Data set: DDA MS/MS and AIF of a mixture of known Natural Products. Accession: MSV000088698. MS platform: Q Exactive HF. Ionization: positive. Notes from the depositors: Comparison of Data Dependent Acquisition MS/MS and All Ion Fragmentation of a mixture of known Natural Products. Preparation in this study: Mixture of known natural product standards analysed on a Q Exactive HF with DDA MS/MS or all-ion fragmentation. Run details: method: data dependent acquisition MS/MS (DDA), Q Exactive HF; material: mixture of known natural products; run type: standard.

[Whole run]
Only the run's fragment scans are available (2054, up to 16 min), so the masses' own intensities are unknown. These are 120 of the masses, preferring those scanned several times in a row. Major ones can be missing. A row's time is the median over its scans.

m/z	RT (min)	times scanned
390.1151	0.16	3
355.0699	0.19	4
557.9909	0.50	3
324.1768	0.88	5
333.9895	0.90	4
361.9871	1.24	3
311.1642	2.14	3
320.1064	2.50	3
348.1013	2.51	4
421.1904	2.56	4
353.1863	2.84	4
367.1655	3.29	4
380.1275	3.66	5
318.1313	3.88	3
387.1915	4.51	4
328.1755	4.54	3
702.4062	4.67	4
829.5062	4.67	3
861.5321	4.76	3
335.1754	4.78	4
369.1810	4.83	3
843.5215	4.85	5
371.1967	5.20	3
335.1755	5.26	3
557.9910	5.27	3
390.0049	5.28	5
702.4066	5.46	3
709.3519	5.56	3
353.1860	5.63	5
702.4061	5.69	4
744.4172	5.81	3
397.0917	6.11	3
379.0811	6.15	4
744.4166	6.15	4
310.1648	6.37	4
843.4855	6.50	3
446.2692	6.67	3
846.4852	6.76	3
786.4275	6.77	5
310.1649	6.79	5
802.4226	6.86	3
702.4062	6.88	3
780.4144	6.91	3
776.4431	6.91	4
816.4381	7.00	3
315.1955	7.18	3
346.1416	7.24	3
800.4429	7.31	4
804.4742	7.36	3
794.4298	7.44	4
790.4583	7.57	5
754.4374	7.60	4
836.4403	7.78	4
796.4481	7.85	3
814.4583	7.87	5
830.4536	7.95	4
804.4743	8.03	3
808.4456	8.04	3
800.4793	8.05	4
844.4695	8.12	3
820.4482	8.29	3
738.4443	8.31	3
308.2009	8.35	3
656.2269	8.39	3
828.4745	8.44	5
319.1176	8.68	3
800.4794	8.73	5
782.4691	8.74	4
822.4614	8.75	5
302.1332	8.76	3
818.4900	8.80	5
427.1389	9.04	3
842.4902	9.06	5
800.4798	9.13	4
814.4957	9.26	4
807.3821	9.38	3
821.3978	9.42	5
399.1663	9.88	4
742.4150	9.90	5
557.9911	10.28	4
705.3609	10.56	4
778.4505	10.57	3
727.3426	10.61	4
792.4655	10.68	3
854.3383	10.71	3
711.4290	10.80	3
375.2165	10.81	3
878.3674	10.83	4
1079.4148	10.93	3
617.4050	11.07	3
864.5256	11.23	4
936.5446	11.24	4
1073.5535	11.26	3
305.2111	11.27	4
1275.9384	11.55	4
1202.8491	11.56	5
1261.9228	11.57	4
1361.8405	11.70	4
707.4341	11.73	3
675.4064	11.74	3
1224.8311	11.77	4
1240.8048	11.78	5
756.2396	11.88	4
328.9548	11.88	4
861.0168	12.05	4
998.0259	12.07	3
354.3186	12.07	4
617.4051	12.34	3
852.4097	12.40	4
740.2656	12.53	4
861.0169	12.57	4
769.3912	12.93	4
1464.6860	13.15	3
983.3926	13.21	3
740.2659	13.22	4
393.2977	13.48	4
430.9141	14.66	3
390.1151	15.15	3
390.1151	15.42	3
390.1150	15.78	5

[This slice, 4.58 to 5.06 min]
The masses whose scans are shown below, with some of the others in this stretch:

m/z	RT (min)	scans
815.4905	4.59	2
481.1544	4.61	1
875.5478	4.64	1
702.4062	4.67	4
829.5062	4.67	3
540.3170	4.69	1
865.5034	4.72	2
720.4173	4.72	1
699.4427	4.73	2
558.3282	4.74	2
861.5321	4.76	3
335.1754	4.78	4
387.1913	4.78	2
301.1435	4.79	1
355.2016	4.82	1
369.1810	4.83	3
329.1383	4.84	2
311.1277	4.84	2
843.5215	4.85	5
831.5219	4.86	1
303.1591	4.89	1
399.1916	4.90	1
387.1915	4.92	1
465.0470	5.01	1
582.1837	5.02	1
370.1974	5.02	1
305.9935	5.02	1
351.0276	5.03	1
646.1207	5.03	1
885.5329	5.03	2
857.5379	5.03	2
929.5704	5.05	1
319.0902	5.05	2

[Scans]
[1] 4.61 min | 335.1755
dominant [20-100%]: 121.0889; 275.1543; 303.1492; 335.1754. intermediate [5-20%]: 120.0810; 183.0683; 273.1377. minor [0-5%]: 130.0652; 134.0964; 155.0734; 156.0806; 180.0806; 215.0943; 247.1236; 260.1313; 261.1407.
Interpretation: The ion is C21H23N2O2+.
Fragment ions:
- m/z 120.0810 C8H10N+
- m/z 121.0889 C8H11N+•
- m/z 275.1543 C19H19N2+ (loss of C2H4O2)
- m/z 303.1492 C20H19N2O+ (loss of CH4O)
- m/z 335.1754 C21H23N2O2+ precursor
Possible structures for C21H22N2O2 [M+H]+ (probability):
- C=CC12C=CCN3CCC4(C(=C(C(=O)OC)C1)Nc1ccccc14)C32 0.14
- none of these 0.86

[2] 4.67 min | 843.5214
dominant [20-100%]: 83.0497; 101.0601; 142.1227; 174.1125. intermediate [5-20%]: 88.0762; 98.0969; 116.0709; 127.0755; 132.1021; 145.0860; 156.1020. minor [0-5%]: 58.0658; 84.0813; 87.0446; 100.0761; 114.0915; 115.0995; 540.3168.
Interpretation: Level 2: Spiramycin | C43H74N2O14 | [M+H]+ | COC1C(O)CC(=O)OC(C)CC=CC=CC(OC2CCC(N(C)C)C(C)O2)C(C)CC(CC=O)C1OC1OC(C)C(OC2CC(C)(O)C(O)C(C)O2)C(N(C)C)C1O.
Fragment ions:
- m/z 83.0497 C5H7O+
- m/z 84.0813 C5H10N+
- m/z 87.0446 C4H7O2+
- m/z 88.0762 C4H10NO+
- m/z 98.0969 C6H12N+
- m/z 100.0761 C5H10NO+
- m/z 101.0601 C5H9O2+
- m/z 114.0915 C6H12NO+
- m/z 116.0709 C5H10NO2+
- m/z 127.0755 C7H11O2+
- m/z 132.1021 C6H14NO2+
- m/z 142.1227 C8H16NO+
- m/z 145.0860 C7H13O3+
- m/z 156.1020 C8H14NO2+
- m/z 174.1125 C8H16NO3+
- m/z 540.3168 C28H46NO9+

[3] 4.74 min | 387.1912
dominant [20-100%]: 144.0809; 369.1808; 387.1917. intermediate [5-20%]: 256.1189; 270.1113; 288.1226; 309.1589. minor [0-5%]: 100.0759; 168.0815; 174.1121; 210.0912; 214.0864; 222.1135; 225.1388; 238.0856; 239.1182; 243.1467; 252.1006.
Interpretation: Ion C21H27N2O5+, likely [M+H]+ of C21H26N2O5; structure open.
Fragment ions:
- m/z 100.0759 C5H10NO+
- m/z 144.0809 C10H10N+
- m/z 168.0815 C12H10N+
- m/z 174.1121 C8H16NO3+
- m/z 225.1388 C15H17N2+
- m/z 256.1189 C12H18NO5+
- m/z 288.1226 C16H18NO4+ (loss of C5H9NO)
- m/z 369.1808 C21H25N2O4+ (loss of H2O)
- m/z 387.1917 C21H27N2O5+ precursor

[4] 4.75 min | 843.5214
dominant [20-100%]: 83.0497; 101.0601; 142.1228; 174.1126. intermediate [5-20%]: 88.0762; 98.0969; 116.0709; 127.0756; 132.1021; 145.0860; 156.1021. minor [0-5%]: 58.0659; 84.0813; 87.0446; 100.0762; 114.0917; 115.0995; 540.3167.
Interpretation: [M+H]+, C43H74N2O14, COC1C(O)CC(=O)OC(C)CC=CC=CC(OC2CCC(N(C)C)C(C)O2)C(C)CC(CC=O)C1OC1OC(C)C(OC2CC(C)(O)C(O)C(C)O2)C(N(C)C)C1O, Spiramycin [level 2].
Fragment ions:
- m/z 83.0497 C5H7O+
- m/z 84.0813 C5H10N+
- m/z 87.0446 C4H7O2+
- m/z 88.0762 C4H10NO+
- m/z 98.0969 C6H12N+
- m/z 100.0762 C5H10NO+
- m/z 101.0601 C5H9O2+
- m/z 114.0917 C6H12NO+
- m/z 116.0709 C5H10NO2+
- m/z 127.0756 C7H11O2+
- m/z 132.1021 C6H14NO2+
- m/z 142.1228 C8H16NO+
- m/z 145.0860 C7H13O3+
- m/z 156.1021 C8H14NO2+
- m/z 174.1126 C8H16NO3+
- m/z 540.3167 C28H46NO9+

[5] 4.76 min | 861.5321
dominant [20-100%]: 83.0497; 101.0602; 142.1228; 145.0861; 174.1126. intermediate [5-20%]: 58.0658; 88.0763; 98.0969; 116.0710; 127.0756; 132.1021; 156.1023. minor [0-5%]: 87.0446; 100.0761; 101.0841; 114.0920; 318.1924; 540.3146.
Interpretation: Ion C43H77N2O15+, likely [M+H]+ of C43H76N2O15; structure open.
Fragment ions:
- m/z 58.0658 C3H8N+
- m/z 83.0497 C5H7O+
- m/z 87.0446 C4H7O2+
- m/z 88.0763 C4H10NO+
- m/z 98.0969 C6H12N+
- m/z 101.0602 C5H9O2+
- m/z 114.0920 C6H12NO+
- m/z 116.0710 C5H10NO2+
- m/z 127.0756 C7H11O2+
- m/z 132.1021 C6H14NO2+
- m/z 142.1228 C8H16NO+
- m/z 145.0861 C7H13O3+
- m/z 156.1023 C8H14NO2+
- m/z 174.1126 C8H16NO3+
Possible structures for C43H76N2O15 [M+H]+ (probability):
- COC(C(O)CC(=O)O)C(OC1OC(C)C(OC2CC(C)(O)C(O)C(C)O2)C(N(C)C)C1O)C(CC=O)CC(C)C(C=CC=CCC(C)O)OC1CCC(N(C)C)C(C)O1 (in silico) 0.10
- COC1C(O)CC(=O)OC(C)CC=CC=CC(OC2CCC(N(C)C)C(C)O2)C(C)CC(C(O)CO)C1OC1OC(C)C(OC2CC(C)(O)C(O)C(C)O2)C(N(C)C)C1O (in silico) 0.03
- none of these 0.87

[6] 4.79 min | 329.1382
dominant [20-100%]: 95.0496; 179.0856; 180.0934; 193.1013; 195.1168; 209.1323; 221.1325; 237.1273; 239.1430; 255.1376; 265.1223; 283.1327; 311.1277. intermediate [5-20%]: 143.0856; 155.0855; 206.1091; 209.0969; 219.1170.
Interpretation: The ion is C19H21O5+.
Fragment ions:
- m/z 95.0496 C6H7O+
- m/z 143.0856 C11H11+
- m/z 155.0855 C12H11+
- m/z 179.0856 C14H11+
- m/z 180.0934 C14H12+•
- m/z 193.1013 C15H13+
- m/z 195.1168 C15H15+
- m/z 206.1091 C16H14+•
- m/z 209.0969 C15H13O+
- m/z 209.1323 C16H17+
- m/z 219.1170 C17H15+
- m/z 221.1325 C17H17+
- m/z 237.1273 C17H17O+ (loss of C2H4O4)
- m/z 239.1430 C17H19O+ (loss of C2H2O4)
- m/z 255.1376 C17H19O2+ (loss of C2H2O3)
- m/z 265.1223 C18H17O2+ (loss of CH2O2 + H2O)
- m/z 283.1327 C18H19O3+ (loss of CH2O2)
- m/z 311.1277 C19H19O4+ (loss of H2O)

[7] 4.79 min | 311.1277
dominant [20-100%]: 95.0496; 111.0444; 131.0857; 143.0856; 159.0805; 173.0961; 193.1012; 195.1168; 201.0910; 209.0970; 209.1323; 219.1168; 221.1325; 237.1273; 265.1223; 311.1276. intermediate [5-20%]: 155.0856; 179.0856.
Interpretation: The ion is C19H19O4+.
Fragment ions:
- m/z 95.0496 C6H7O+
- m/z 111.0444 C6H7O2+
- m/z 131.0857 C10H11+
- m/z 143.0856 C11H11+
- m/z 155.0856 C12H11+
- m/z 159.0805 C11H11O+
- m/z 173.0961 C12H13O+
- m/z 179.0856 C14H11+
- m/z 193.1012 C15H13+
- m/z 195.1168 C15H15+
- m/z 201.0910 C13H13O2+
- m/z 209.0970 C15H13O+
- m/z 209.1323 C16H17+
- m/z 219.1168 C17H15+ (loss of C2H4O4)
- m/z 221.1325 C17H17+ (loss of C2H2O4)
- m/z 237.1273 C17H17O+ (loss of C2H2O3)
- m/z 265.1223 C18H17O2+ (loss of CH2O2)
- m/z 311.1276 C19H19O4+ precursor

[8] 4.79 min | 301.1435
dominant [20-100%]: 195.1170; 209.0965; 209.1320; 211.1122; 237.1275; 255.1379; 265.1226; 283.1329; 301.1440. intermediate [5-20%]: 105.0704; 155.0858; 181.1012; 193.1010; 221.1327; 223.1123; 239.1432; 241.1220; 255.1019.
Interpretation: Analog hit: Gibberellic acid | C=C1CC23CC1(O)CCC2C12C=CC(O)C(C)(C(=O)O1)C2C3C(=O)O | [M+H-H2O]+ | delta -27.9949 | -CO. That gives C18H21O4+. The link is tentative.
Fragment ions:
- m/z 105.0704 C8H9+
- m/z 155.0858 C12H11+
- m/z 181.1012 C14H13+
- m/z 193.1010 C15H13+
- m/z 195.1170 C15H15+
- m/z 209.0965 C15H13O+ (loss of C3H8O3)
- m/z 209.1320 C16H17+ (loss of C2H4O4)
- m/z 211.1122 C15H15O+ (loss of C3H6O3)
- m/z 221.1327 C17H17+ (loss of CH4O4)
- m/z 223.1123 C16H15O+ (loss of C2H6O3)
- m/z 237.1275 C17H17O+ (loss of CH2O2 + H2O)
- m/z 239.1432 C17H19O+ (loss of CH2O3)
- m/z 241.1220 C16H17O2+ (loss of C2H4O2)
- m/z 255.1019 C16H15O3+ (loss of C2H6O)
- m/z 255.1379 C17H19O2+ (loss of CH2O2)
- m/z 265.1226 C18H17O2+ (loss of 2 H2O)
- m/z 283.1329 C18H19O3+ (loss of H2O)
- m/z 301.1440 C18H21O4+ precursor

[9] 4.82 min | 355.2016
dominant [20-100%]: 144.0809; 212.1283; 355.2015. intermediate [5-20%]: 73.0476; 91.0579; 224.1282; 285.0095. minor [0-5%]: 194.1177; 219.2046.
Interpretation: The ion is C21H27N2O3+.
Fragment ions:
- m/z 144.0809 C10H10N+
- m/z 212.1283 C11H18NO3+
- m/z 224.1282 C12H18NO3+
- m/z 355.2015 C21H27N2O3+ precursor

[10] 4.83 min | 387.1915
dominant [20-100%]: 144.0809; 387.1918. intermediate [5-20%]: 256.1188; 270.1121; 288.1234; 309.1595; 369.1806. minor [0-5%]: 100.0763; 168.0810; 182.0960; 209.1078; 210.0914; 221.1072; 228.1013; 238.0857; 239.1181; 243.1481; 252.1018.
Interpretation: Ion C21H27N2O5+, likely [M+H]+ of C21H26N2O5; structure open.
Fragment ions:
- m/z 144.0809 C10H10N+
- m/z 168.0810 C12H10N+
- m/z 210.0914 C14H12NO+
- m/z 239.1181 C15H15N2O+
- m/z 256.1188 C12H18NO5+
- m/z 270.1121 C16H16NO3+
- m/z 288.1234 C16H18NO4+ (loss of C5H9NO)
- m/z 309.1595 C19H21N2O2+ (loss of C2H6O3)
- m/z 369.1806 C21H25N2O4+ (loss of H2O)
- m/z 387.1918 C21H27N2O5+ precursor

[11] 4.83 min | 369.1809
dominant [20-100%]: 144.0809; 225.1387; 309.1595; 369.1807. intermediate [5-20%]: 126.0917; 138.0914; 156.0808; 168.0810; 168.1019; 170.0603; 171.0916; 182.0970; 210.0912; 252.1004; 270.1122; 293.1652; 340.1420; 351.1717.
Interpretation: The ion is C21H25N2O4+.
Fragment ions:
- m/z 126.0917 C7H12NO+
- m/z 138.0914 C8H12NO+
- m/z 144.0809 C10H10N+
- m/z 156.0808 C11H10N+
- m/z 168.0810 C12H10N+
- m/z 168.1019 C9H14NO2+
- m/z 170.0603 C11H8NO+
- m/z 171.0916 C11H11N2+
- m/z 182.0970 C13H12N+
- m/z 210.0912 C14H12NO+
- m/z 225.1387 C15H17N2+
- m/z 270.1122 C16H16NO3+ (loss of C5H9NO)
- m/z 293.1652 C19H21N2O+ (loss of C2H4O3)
- m/z 309.1595 C19H21N2O2+ (loss of C2H4O2)
- m/z 340.1420 C19H20N2O4+•
- m/z 351.1717 C21H23N2O3+ (loss of H2O)
- m/z 369.1807 C21H25N2O4+ precursor

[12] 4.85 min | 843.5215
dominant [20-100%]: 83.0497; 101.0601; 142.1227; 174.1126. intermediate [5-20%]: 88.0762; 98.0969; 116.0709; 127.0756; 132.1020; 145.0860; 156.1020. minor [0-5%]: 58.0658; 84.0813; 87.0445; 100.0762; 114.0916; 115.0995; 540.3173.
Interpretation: Comes out with scan 5, and the two masses fit one molecule, C43H76N2O15, as [M+H]+ there and [M+H-H2O]+ here. Without that clue: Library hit: Spiramycin; C43H74N2O14; [M+H]+; COC1C(O)CC(=O)OC(C)CC=CC=CC(OC2CCC(N(C)C)C(C)O2)C(C)CC(CC=O)C1OC1OC(C)C(OC2CC(C)(O)C(O)C(C)O2)C(N(C)C)C1O.
Fragment ions:
- m/z 83.0497 C5H7O+
- m/z 84.0813 C5H10N+
- m/z 87.0445 C4H7O2+
- m/z 88.0762 C4H10NO+
- m/z 98.0969 C6H12N+
- m/z 100.0762 C5H10NO+
- m/z 101.0601 C5H9O2+
- m/z 114.0916 C6H12NO+
- m/z 116.0709 C5H10NO2+
- m/z 127.0756 C7H11O2+
- m/z 132.1020 C6H14NO2+
- m/z 142.1227 C8H16NO+
- m/z 145.0860 C7H13O3+
- m/z 156.1020 C8H14NO2+
- m/z 174.1126 C8H16NO3+
- m/z 540.3173 C28H46NO9+

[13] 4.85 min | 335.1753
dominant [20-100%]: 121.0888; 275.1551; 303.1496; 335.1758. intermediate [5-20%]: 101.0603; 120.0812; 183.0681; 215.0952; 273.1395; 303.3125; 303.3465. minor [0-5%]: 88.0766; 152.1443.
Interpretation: The ion is C21H23N2O2+.
Fragment ions:
- m/z 88.0766 C4H10NO+
- m/z 101.0603 C5H9O2+
- m/z 120.0812 C8H10N+
- m/z 121.0888 C8H11N+•
- m/z 273.1395 C19H17N2+ (loss of C2H6O2)
- m/z 275.1551 C19H19N2+ (loss of C2H4O2)
- m/z 303.1496 C20H19N2O+ (loss of CH4O)
- m/z 335.1758 C21H23N2O2+ precursor
Possible structures for C21H22N2O2 [M+H]+ (probability):
- C=CC12C=CCN3CCC4(C(=C(C(=O)OC)C1)Nc1ccccc14)C32 0.14
- none of these 0.86

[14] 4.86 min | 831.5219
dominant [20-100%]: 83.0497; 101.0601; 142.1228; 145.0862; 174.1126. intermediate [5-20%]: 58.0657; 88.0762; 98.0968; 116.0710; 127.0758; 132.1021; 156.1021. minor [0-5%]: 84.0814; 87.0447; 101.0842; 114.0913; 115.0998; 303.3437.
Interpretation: The ion is C42H75N2O14+.
Fragment ions:
- m/z 58.0657 C3H8N+
- m/z 83.0497 C5H7O+
- m/z 88.0762 C4H10NO+
- m/z 98.0968 C6H12N+
- m/z 101.0601 C5H9O2+
- m/z 116.0710 C5H10NO2+
- m/z 127.0758 C7H11O2+
- m/z 132.1021 C6H14NO2+
- m/z 142.1228 C8H16NO+
- m/z 145.0862 C7H13O3+
- m/z 156.1021 C8H14NO2+
- m/z 174.1126 C8H16NO3+

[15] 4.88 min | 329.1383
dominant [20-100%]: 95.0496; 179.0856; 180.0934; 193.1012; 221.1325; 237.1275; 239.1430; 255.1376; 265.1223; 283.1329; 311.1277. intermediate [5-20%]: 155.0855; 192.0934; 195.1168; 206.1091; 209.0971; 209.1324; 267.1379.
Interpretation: The ion is C19H21O5+.
Fragment ions:
- m/z 95.0496 C6H7O+
- m/z 155.0855 C12H11+
- m/z 179.0856 C14H11+
- m/z 180.0934 C14H12+•
- m/z 192.0934 C15H12+•
- m/z 193.1012 C15H13+
- m/z 195.1168 C15H15+
- m/z 206.1091 C16H14+•
- m/z 209.0971 C15H13O+
- m/z 209.1324 C16H17+
- m/z 221.1325 C17H17+
- m/z 237.1275 C17H17O+ (loss of C2H4O4)
- m/z 239.1430 C17H19O+ (loss of C2H2O4)
- m/z 255.1376 C17H19O2+ (loss of C2H2O3)
- m/z 265.1223 C18H17O2+ (loss of CH2O2 + H2O)
- m/z 267.1379 C18H19O2+ (loss of CH2O3)
- m/z 283.1329 C18H19O3+ (loss of CH2O2)
- m/z 311.1277 C19H19O4+ (loss of H2O)

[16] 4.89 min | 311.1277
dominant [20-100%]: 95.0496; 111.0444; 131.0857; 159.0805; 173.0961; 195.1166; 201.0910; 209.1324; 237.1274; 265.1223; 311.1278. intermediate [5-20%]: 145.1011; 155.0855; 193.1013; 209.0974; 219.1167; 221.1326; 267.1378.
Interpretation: The ion is C19H19O4+.
Fragment ions:
- m/z 95.0496 C6H7O+
- m/z 111.0444 C6H7O2+
- m/z 131.0857 C10H11+
- m/z 145.1011 C11H13+
- m/z 155.0855 C12H11+
- m/z 159.0805 C11H11O+
- m/z 173.0961 C12H13O+
- m/z 193.1013 C15H13+
- m/z 195.1166 C15H15+
- m/z 201.0910 C13H13O2+
- m/z 209.1324 C16H17+
- m/z 219.1167 C17H15+ (loss of C2H4O4)
- m/z 221.1326 C17H17+ (loss of C2H2O4)
- m/z 237.1274 C17H17O+ (loss of C2H2O3)
- m/z 265.1223 C18H17O2+ (loss of CH2O2)
- m/z 267.1378 C18H19O2+ (loss of CO2)
- m/z 311.1278 C19H19O4+ precursor

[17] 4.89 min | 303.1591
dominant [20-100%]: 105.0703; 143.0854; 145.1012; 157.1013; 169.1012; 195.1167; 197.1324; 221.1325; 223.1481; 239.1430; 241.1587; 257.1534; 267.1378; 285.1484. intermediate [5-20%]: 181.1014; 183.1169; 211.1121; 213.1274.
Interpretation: The ion is C18H23O4+.
Fragment ions:
- m/z 105.0703 C8H9+
- m/z 143.0854 C11H11+
- m/z 145.1012 C11H13+
- m/z 157.1013 C12H13+
- m/z 169.1012 C13H13+
- m/z 181.1014 C14H13+
- m/z 183.1169 C14H15+
- m/z 195.1167 C15H15+
- m/z 197.1324 C15H17+
- m/z 211.1121 C15H15O+ (loss of C3H8O3)
- m/z 213.1274 C15H17O+ (loss of C3H6O3)
- m/z 221.1325 C17H17+
- m/z 223.1481 C17H19+ (loss of CH4O4)
- m/z 239.1430 C17H19O+ (loss of CH2O2 + H2O)
- m/z 241.1587 C17H21O+ (loss of CH2O3)
- m/z 257.1534 C17H21O2+ (loss of CH2O2)
- m/z 267.1378 C18H19O2+ (loss of 2 H2O)
- m/z 285.1484 C18H21O3+ (loss of H2O)

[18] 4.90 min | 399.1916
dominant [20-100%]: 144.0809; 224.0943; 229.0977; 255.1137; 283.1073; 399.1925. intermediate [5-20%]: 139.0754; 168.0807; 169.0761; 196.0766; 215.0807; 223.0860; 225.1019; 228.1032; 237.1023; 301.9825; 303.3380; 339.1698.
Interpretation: Ion C22H27N2O5+, likely [M+H]+ of C22H26N2O5; structure open.
Fragment ions:
- m/z 139.0754 C8H11O2+
- m/z 144.0809 C10H10N+
- m/z 168.0807 C12H10N+
- m/z 169.0761 C11H9N2+
- m/z 196.0766 C13H10NO+
- m/z 223.0860 C14H11N2O+
- m/z 224.0943 C14H12N2O+•
- m/z 225.1019 C14H13N2O+
- m/z 229.0977 C13H13N2O2+
- m/z 237.1023 C15H13N2O+
- m/z 255.1137 C15H15N2O2+
- m/z 283.1073 C16H15N2O3+
- m/z 339.1698 C20H23N2O3+ (loss of C2H4O2)
- m/z 399.1925 C22H27N2O5+ precursor

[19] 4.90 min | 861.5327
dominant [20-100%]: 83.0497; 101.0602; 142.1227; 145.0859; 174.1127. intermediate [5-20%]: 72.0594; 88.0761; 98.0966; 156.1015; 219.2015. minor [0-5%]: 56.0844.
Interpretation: The ion is C43H77N2O15+.
Fragment ions:
- m/z 83.0497 C5H7O+
- m/z 88.0761 C4H10NO+
- m/z 98.0966 C6H12N+
- m/z 101.0602 C5H9O2+
- m/z 142.1227 C8H16NO+
- m/z 145.0859 C7H13O3+
- m/z 156.1015 C8H14NO2+
- m/z 174.1127 C8H16NO3+

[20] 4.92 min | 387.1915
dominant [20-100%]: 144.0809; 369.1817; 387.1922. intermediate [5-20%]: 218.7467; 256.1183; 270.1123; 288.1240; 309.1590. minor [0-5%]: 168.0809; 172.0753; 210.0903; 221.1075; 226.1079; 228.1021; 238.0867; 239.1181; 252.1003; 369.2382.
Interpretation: Ion C21H27N2O5+, likely [M+H]+ of C21H26N2O5; structure open.
Fragment ions:
- m/z 144.0809 C10H10N+
- m/z 238.0867 C15H12NO2+
- m/z 256.1183 C12H18NO5+
- m/z 270.1123 C16H16NO3+
- m/z 288.1240 C16H18NO4+ (loss of C5H9NO)
- m/z 369.1817 C21H25N2O4+ (loss of H2O)
- m/z 387.1922 C21H27N2O5+ precursor

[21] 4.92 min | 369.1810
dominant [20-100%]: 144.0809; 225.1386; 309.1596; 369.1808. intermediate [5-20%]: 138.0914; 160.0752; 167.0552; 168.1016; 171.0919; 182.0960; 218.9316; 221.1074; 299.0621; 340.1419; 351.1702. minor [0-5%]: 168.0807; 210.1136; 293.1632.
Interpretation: The ion is C21H25N2O4+.
Fragment ions:
- m/z 138.0914 C8H12NO+
- m/z 144.0809 C10H10N+
- m/z 160.0752 C10H10NO+
- m/z 168.0807 C12H10N+
- m/z 168.1016 C9H14NO2+
- m/z 171.0919 C11H11N2+
- m/z 182.0960 C13H12N+
- m/z 210.1136 C11H16NO3+
- m/z 221.1074 C15H13N2+
- m/z 225.1386 C15H17N2+
- m/z 309.1596 C19H21N2O2+ (loss of C2H4O2)
- m/z 340.1419 C19H20N2O4+•
- m/z 351.1702 C21H23N2O3+ (loss of H2O)
- m/z 369.1808 C21H25N2O4+ precursor

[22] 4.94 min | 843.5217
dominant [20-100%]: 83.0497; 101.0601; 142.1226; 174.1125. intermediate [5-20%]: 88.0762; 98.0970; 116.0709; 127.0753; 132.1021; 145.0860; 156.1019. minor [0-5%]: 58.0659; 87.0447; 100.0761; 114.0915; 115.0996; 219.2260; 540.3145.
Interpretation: Elutes with scan 5, and together they fit one molecule, C43H76N2O15, as [M+H]+ there and [M+H-H2O]+ here. From this scan alone: C43H74N2O14, seen as [M+H]+. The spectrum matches Spiramycin, COC1C(O)CC(=O)OC(C)CC=CC=CC(OC2CCC(N(C)C)C(C)O2)C(C)CC(CC=O)C1OC1OC(C)C(OC2CC(C)(O)C(O)C(C)O2)C(N(C)C)C1O (MSI level 2).
Fragment ions:
- m/z 83.0497 C5H7O+
- m/z 87.0447 C4H7O2+
- m/z 88.0762 C4H10NO+
- m/z 98.0970 C6H12N+
- m/z 100.0761 C5H10NO+
- m/z 101.0601 C5H9O2+
- m/z 114.0915 C6H12NO+
- m/z 116.0709 C5H10NO2+
- m/z 127.0753 C7H11O2+
- m/z 132.1021 C6H14NO2+
- m/z 142.1226 C8H16NO+
- m/z 145.0860 C7H13O3+
- m/z 156.1019 C8H14NO2+
- m/z 174.1125 C8H16NO3+

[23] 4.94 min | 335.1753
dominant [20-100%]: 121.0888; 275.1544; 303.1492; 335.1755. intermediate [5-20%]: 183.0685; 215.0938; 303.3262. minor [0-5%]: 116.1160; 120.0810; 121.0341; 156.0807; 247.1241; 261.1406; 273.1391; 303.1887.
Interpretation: The ion is C21H23N2O2+.
Fragment ions:
- m/z 120.0810 C8H10N+
- m/z 121.0888 C8H11N+•
- m/z 156.0807 C11H10N+
- m/z 273.1391 C19H17N2+ (loss of C2H6O2)
- m/z 275.1544 C19H19N2+ (loss of C2H4O2)
- m/z 303.1492 C20H19N2O+ (loss of CH4O)
- m/z 335.1755 C21H23N2O2+ precursor
Possible structures for C21H22N2O2 [M+H]+ (probability):
- C=CC12C=CCN3CCC4(C(=C(C(=O)OC)C1)Nc1ccccc14)C32 0.14
- none of these 0.86

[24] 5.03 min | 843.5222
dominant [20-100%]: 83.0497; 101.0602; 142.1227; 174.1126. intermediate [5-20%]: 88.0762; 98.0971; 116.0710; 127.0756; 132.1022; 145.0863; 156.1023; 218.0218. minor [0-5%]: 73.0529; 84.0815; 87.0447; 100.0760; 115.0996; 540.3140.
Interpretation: This mass peaks at the same time as that of scan 5, and the two masses fit one molecule, C43H76N2O15, as [M+H]+ there and [M+H-H2O]+ here. Going by this scan only: [M+H]+, C43H74N2O14, C(C=O)C1CC(C)C(OC2CCC(N(C)C)C(C)O2)C=CC=CCC(C)OC(=O)CC(O)C(OC)C1OC1OC(C)C(OC2CC(C)(O)C(O)C(C)O2)C(N(C)C)C1O, Spiramycin [level 2].
Fragment ions:
- m/z 83.0497 C5H7O+
- m/z 84.0815 C5H10N+
- m/z 87.0447 C4H7O2+
- m/z 88.0762 C4H10NO+
- m/z 98.0971 C6H12N+
- m/z 100.0760 C5H10NO+
- m/z 101.0602 C5H9O2+
- m/z 116.0710 C5H10NO2+
- m/z 127.0756 C7H11O2+
- m/z 132.1022 C6H14NO2+
- m/z 142.1227 C8H16NO+
- m/z 145.0863 C7H13O3+
- m/z 156.1023 C8H14NO2+
- m/z 174.1126 C8H16NO3+

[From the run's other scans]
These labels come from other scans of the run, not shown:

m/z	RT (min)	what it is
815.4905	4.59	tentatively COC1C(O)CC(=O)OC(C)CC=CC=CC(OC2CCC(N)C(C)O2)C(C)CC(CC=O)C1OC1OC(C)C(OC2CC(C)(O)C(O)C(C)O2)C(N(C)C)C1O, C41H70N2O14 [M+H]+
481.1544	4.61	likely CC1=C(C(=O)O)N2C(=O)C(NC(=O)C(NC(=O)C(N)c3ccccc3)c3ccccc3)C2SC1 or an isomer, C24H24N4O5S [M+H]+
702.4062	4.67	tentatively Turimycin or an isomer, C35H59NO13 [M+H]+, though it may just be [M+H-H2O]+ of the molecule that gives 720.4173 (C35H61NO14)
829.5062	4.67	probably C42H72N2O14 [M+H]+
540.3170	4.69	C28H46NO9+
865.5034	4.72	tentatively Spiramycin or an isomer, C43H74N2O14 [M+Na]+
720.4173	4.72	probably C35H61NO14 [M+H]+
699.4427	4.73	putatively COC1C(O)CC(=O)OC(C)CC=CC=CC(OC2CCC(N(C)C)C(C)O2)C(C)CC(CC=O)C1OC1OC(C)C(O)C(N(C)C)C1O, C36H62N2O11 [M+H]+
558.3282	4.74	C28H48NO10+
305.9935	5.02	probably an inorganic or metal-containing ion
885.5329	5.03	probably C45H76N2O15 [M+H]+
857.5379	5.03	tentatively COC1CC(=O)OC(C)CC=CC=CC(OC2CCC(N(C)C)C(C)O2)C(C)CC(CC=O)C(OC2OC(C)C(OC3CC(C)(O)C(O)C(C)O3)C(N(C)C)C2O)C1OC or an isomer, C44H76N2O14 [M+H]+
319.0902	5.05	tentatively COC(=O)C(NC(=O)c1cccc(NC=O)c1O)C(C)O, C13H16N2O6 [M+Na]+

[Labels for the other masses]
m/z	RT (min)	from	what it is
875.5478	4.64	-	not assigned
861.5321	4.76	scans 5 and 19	probably C43H76N2O15 [M+H]+
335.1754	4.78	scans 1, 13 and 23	C21H23N2O2+
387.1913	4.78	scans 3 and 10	probably C21H26N2O5 [M+H]+
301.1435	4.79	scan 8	C18H21O4+
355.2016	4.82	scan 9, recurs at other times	C21H27N2O3+ (perhaps background, or a peak's tail)
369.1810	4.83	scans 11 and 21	C21H25N2O4+
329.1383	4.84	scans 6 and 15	C19H21O5+
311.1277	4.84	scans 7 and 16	C19H19O4+
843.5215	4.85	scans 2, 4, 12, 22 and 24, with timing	putatively Spiramycin, C43H74N2O14 [M+H]+, though it may just be [M+H-H2O]+ of the molecule that gives 861.5321 (C43H76N2O15)
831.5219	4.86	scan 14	C42H75N2O14+
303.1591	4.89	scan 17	C18H23O4+
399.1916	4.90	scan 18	probably C22H26N2O5 [M+H]+
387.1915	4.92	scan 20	probably C21H26N2O5 [M+H]+
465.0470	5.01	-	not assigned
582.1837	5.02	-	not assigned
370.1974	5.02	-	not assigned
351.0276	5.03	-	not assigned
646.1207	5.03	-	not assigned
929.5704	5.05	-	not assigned